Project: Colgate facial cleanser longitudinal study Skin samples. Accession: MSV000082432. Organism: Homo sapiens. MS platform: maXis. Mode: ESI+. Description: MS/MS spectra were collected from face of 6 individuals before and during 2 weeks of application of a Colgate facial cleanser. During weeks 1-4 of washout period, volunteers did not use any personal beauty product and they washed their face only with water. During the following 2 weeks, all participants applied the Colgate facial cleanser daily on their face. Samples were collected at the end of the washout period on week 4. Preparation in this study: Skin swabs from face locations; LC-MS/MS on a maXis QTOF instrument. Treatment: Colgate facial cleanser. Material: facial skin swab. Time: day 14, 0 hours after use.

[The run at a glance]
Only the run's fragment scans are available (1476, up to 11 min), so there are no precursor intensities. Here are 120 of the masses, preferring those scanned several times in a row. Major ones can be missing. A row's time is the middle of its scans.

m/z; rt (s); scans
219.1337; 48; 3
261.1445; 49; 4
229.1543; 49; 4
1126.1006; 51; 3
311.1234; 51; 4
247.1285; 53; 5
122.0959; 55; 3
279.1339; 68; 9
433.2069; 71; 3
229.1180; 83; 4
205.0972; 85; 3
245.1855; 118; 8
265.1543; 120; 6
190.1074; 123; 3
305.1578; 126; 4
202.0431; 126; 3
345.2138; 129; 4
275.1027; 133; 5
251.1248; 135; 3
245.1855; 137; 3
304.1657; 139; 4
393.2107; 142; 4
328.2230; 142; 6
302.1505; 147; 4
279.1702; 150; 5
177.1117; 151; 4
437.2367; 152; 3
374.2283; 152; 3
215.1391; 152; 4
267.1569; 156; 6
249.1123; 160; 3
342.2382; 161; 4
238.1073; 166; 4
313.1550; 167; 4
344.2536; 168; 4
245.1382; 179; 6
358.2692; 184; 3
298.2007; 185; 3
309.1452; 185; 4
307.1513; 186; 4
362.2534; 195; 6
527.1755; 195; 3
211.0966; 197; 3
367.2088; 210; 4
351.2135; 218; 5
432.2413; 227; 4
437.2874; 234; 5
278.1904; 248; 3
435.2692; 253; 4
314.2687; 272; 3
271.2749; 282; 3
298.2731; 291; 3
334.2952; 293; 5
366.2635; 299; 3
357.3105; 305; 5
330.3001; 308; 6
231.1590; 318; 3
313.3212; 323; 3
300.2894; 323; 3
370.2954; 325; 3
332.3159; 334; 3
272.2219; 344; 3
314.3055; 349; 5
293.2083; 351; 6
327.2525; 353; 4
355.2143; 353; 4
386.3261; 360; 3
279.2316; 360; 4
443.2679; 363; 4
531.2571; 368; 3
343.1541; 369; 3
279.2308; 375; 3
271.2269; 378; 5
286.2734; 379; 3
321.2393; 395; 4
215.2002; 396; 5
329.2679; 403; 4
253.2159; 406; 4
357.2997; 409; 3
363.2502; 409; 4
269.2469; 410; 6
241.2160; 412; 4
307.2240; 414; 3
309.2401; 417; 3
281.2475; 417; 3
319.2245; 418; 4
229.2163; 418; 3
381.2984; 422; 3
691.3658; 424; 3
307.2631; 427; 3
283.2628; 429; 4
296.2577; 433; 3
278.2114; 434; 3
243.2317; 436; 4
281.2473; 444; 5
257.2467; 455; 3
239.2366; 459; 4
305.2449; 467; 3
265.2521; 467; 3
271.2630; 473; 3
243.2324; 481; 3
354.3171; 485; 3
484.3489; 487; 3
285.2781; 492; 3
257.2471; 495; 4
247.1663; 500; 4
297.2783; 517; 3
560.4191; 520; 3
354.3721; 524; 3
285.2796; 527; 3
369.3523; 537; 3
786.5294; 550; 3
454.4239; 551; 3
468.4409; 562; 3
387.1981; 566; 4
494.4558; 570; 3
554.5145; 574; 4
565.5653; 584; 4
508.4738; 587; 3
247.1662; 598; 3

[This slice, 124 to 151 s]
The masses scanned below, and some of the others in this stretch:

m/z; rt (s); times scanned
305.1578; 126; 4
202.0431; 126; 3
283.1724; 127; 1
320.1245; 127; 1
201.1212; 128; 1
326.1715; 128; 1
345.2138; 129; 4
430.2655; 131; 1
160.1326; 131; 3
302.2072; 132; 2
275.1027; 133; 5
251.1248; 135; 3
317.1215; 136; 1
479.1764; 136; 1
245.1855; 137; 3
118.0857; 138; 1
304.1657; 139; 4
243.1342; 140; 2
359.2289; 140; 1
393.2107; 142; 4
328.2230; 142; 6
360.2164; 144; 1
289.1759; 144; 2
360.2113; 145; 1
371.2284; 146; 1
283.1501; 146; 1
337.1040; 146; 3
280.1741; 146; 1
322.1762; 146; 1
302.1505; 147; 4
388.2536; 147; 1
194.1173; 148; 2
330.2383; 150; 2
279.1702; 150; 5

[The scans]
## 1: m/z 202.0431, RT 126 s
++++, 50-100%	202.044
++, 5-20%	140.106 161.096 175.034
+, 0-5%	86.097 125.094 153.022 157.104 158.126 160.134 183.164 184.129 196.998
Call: Tentatively Thiabendazole, c1ccc2[nH]c(-c3cscn3)nc2c1 (C10H7N3S, [M+H]+).

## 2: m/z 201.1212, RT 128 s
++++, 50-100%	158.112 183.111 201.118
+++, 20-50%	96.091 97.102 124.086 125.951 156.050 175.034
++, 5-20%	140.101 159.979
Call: Losses from the precursor: H2O to 183.111. No confident formula. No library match.

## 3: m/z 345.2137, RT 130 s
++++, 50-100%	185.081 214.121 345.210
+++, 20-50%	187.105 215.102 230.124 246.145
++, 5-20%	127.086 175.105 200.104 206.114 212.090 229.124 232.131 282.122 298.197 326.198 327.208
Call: Ion formula probably C15H29N4O5+. This scan alone may not settle the call.
Fragment ions: 345.210 C15H29N4O5+ precursor; 246.145 C10H20N3O4+ (loss of C5H9NO); 215.102 C9H15N2O4+; 212.090 C10H14NO4+; 206.114 C7H16N3O4+; 127.086 C6H11N2O+

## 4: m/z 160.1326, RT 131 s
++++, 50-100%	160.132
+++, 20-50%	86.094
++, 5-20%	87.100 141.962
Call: Ion formula probably C8H18NO2+. This scan alone may not settle the call.

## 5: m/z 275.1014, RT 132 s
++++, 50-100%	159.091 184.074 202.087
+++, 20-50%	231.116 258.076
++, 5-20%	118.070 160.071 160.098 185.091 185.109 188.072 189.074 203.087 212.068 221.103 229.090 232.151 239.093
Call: Losses from the precursor: NH3 to 258.076. Tentative formulas, best first: C14H15N2O4+ 0.87. Top candidate: [M+H]+ of C14H14N2O4. Assuming C14H15N2O4+: peaks explained: 258.076 C14H12NO4+, 202.087 C12H12NO2+, 159.091 C10H11N2+. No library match.

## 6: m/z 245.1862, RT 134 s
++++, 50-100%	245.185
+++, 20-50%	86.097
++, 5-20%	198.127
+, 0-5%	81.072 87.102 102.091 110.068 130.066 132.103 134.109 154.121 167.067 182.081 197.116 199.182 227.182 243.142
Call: C12H25N2O3+; most likely C12H24N2O3 as [M+H]+. No structure assigned.
Fragment ions: 245.185 C12H25N2O3+ precursor; 132.103 C6H14NO2+; 130.066 C9H8N+; 102.091 C5H12NO+; 86.097 C5H12N+
Chance of each structure for C12H24N2O3 [M+H]+: Leucylleucine, CC(C)CC(N)C(=O)NC(CC(C)C)C(=O)O: 0.22; H-Leu-Ile-OH, CCC(C)C(NC(=O)C(N)CC(C)C)C(=O)O: 0.09; 2-(2-aminohexanoylamino)-4-methylpentanoic acid, CCCCC(N)C(=O)NC(CC(C)C)C(=O)O: 0.04; H-Ile-Leu-OH, CCC(C)C(N)C(=O)NC(CC(C)C)C(=O)O: 0.04; Isoleucylisoleucine, CCC(C)C(N)C(=O)NC(C(=O)O)C(C)CC: 0.03; other: 0.58

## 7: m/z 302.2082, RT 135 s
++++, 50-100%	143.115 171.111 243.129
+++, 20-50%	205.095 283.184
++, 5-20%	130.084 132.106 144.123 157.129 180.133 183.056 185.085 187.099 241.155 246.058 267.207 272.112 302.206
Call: Ion formula probably C14H28N3O4+. The call may need more than this one scan. Much of the strong signal is not assigned to this ion.

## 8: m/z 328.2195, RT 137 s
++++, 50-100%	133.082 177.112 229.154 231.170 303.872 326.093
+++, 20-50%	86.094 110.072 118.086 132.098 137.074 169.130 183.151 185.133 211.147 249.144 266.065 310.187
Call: Fragments with one fitting formula: 118.086 C5H12NO2+. No confident formula. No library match.

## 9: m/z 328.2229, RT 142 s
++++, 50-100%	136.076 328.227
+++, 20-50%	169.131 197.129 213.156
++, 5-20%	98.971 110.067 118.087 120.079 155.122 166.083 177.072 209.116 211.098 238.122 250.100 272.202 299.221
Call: Fragments with one fitting formula: 136.076 C8H10NO+, 118.087 C5H12NO2+. Tentative formulas, best first: C16H30N3O4+ 0.08. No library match.

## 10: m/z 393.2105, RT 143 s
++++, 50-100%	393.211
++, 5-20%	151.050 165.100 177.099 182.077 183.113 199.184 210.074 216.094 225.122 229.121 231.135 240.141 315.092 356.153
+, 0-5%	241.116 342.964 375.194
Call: Ion formula probably C16H34NaO9+. This ion alone may not settle the call.

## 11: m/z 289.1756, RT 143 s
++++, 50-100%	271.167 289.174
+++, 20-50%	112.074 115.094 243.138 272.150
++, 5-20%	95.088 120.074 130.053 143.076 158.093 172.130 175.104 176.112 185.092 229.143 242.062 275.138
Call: Losses from the precursor: NH3 to 272.150, H2O to 271.167. No confident formula. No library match.

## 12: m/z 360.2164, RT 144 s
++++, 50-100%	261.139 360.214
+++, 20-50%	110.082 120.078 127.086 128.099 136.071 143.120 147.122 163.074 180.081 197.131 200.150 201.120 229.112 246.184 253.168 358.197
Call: No confident formula. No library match.

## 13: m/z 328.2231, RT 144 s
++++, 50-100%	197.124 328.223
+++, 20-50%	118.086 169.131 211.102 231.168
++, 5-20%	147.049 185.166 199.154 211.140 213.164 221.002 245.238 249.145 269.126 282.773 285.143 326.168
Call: Ion formula probably C16H30N3O4+. The call may need more than this one scan. Much of the strong signal is not assigned to this ion.

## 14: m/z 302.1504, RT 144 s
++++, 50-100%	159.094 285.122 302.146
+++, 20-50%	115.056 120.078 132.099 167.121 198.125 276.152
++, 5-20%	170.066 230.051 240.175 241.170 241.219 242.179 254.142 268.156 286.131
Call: Losses from the precursor: NH3 to 285.122. No confident formula. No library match.

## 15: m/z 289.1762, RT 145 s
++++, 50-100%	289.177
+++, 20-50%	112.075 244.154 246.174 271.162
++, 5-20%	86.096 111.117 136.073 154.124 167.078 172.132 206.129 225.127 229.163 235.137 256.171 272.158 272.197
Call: Losses from the precursor: CH3NO to 244.154, C8H13NO5 to 86.096. Fragments with one fitting formula: 111.117 C8H15+, 86.096 C5H12N+. No confident formula. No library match.

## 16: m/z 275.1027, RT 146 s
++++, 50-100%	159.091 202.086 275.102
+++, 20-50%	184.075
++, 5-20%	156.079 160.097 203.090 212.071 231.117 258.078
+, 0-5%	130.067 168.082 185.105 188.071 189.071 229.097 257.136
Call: Ion C14H15N2O4+; neutral C14H14N2O4, RDBE 9; structure open.
Fragment ions: 275.102 C14H15N2O4+ precursor; 229.097 C13H13N2O2+ (loss of CH2O2); 212.071 C13H10NO2+ (loss of CH5NO2); 202.086 C12H12NO2+ (loss of C2H3NO2); 188.071 C11H10NO2+ (loss of C3H5NO2); 184.075 C12H10NO+ (loss of C2H5NO3); 159.091 C10H11N2+

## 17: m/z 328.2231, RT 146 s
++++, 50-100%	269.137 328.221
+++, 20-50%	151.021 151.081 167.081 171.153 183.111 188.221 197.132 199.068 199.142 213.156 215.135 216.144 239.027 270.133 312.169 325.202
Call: Ion formula probably C16H30N3O4+. The call may need more than this one scan.

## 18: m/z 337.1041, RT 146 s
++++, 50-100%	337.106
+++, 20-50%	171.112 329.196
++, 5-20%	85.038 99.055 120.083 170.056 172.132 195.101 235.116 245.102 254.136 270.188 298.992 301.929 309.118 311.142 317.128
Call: Ion formula probably C18H18NaO5+. This ion alone may not settle the call. Much of the strong signal is not assigned to this ion.

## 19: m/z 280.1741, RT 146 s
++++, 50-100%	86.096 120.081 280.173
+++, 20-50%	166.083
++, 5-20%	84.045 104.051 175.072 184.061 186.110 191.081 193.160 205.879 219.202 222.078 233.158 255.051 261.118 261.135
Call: Fragments with one fitting formula: 120.081 C8H10N+, 86.096 C5H12N+, 84.045 C4H6NO+. No confident formula. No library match.

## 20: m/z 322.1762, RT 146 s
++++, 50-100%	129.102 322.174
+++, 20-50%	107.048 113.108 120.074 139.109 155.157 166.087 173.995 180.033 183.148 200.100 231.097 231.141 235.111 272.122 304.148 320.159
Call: Fragments with one fitting formula: 113.108 C6H13N2+. No confident formula. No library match.

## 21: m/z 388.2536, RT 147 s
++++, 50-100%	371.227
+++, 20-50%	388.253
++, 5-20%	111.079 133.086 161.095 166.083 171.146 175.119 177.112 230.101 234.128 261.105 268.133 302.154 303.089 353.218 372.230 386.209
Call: Likely Octaethylene glycol, OCCOCCOCCOCCOCCOCCOCCOCCO (C16H34O9, [M+NH4]+). Likely class: Organooxygen compounds. This scan alone may not settle the call.
Fragment ions: 388.253 C16H38NO9+ precursor; 371.227 C16H35O9+ (loss of NH3); 353.218 C16H33O8+ (loss of H2O + NH3); 177.112 C8H17O4+ (piece *CCOCCOCCOCCO); 161.095 C11H13O+; 133.086 C6H13O3+ (piece *CCOCCOCCO)
Chance of each structure for C16H34O9 [M+NH4]+: Octaethylene glycol, OCCOCCOCCOCCOCCOCCOCCOCCO: 0.85; other: 0.15

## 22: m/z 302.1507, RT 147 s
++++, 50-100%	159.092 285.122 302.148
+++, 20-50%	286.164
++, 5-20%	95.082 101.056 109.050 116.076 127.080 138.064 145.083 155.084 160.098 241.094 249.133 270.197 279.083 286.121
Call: C16H20N3O3+; most likely C16H19N3O3 as [M+H]+. No structure assigned. This scan alone may not settle the call.
Fragment ions: 302.148 C16H20N3O3+ precursor; 285.122 C16H17N2O3+ (loss of NH3); 159.092 C10H11N2+; 155.084 C12H11+
Chance of each structure for C16H19N3O3 [M+H]+: trp-pro, NC(Cc1c[nH]c2ccccc12)C(=O)N1CCCC1C(=O)O: 0.15; other: 0.85

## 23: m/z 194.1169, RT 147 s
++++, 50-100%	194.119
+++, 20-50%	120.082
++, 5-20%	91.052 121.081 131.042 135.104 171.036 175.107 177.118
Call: Ion formula probably C11H16NO2+. This scan alone may not settle the call.

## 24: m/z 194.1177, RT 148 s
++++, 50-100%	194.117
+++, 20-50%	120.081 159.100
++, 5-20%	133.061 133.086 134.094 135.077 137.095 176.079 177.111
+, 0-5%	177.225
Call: C11H16NO2+; most likely C11H15NO2 as [M+H]+. No structure assigned.

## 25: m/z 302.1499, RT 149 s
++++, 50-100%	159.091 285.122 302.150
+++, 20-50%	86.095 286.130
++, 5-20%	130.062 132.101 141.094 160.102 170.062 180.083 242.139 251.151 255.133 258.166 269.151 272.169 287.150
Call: C16H20N3O3+; most likely C16H19N3O3 as [M+H]+. No structure assigned.
Fragment ions: 302.150 C16H20N3O3+ precursor; 285.122 C16H17N2O3+ (loss of NH3); 159.091 C10H11N2+; 132.101 C6H14NO2+
Chance of each structure for C16H19N3O3 [M+H]+: trp-pro, NC(Cc1c[nH]c2ccccc12)C(=O)N1CCCC1C(=O)O: 0.19; other: 0.81

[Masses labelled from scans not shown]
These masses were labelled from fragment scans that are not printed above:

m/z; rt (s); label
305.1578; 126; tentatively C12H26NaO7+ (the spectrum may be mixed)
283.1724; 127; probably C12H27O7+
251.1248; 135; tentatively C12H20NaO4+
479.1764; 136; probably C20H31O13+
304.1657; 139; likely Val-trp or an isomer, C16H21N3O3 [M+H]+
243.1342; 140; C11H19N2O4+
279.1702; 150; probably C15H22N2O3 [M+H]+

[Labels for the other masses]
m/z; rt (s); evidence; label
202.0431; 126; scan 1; tentatively Thiabendazole, C10H7N3S [M+H]+
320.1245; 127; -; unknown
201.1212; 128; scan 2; unknown
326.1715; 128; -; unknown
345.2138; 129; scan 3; tentatively C15H29N4O5+
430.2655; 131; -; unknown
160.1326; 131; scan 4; tentatively C8H18NO2+
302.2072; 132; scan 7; tentatively C14H28N3O4+ (the spectrum may be mixed)
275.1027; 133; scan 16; C14H15N2O4+
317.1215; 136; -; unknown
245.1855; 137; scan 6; probably C12H24N2O3 [M+H]+
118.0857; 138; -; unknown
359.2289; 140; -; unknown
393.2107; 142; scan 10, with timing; probably [M+Na]+ of the molecule that gives 388.2536 (likely Octaethylene glycol), usually a lab contaminant
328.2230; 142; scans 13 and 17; tentatively C16H30N3O4+ (the spectrum may be mixed)
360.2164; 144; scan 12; unknown
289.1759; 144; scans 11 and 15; unknown
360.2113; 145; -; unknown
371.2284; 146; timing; probably [M+H]+ of the molecule that gives 388.2536 (likely Octaethylene glycol), usually a lab contaminant
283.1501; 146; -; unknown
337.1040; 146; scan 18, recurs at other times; tentatively C18H18NaO5+ (the spectrum may be mixed) (perhaps background, or a peak's tail)
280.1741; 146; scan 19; unknown
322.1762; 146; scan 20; unknown
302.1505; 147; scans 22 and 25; probably C16H19N3O3 [M+H]+
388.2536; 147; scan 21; likely Octaethylene glycol, C16H34O9 [M+NH4]+, usually a lab contaminant
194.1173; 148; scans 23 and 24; probably C11H15NO2 [M+H]+
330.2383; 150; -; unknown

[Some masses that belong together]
- At 147 s, 3 masses probably come from one molecule, likely Octaethylene glycol (C16H34O9), usually a lab contaminant: 388.2536 [M+NH4]+, 371.2284 [M+H]+ and 393.2107 [M+Na]+.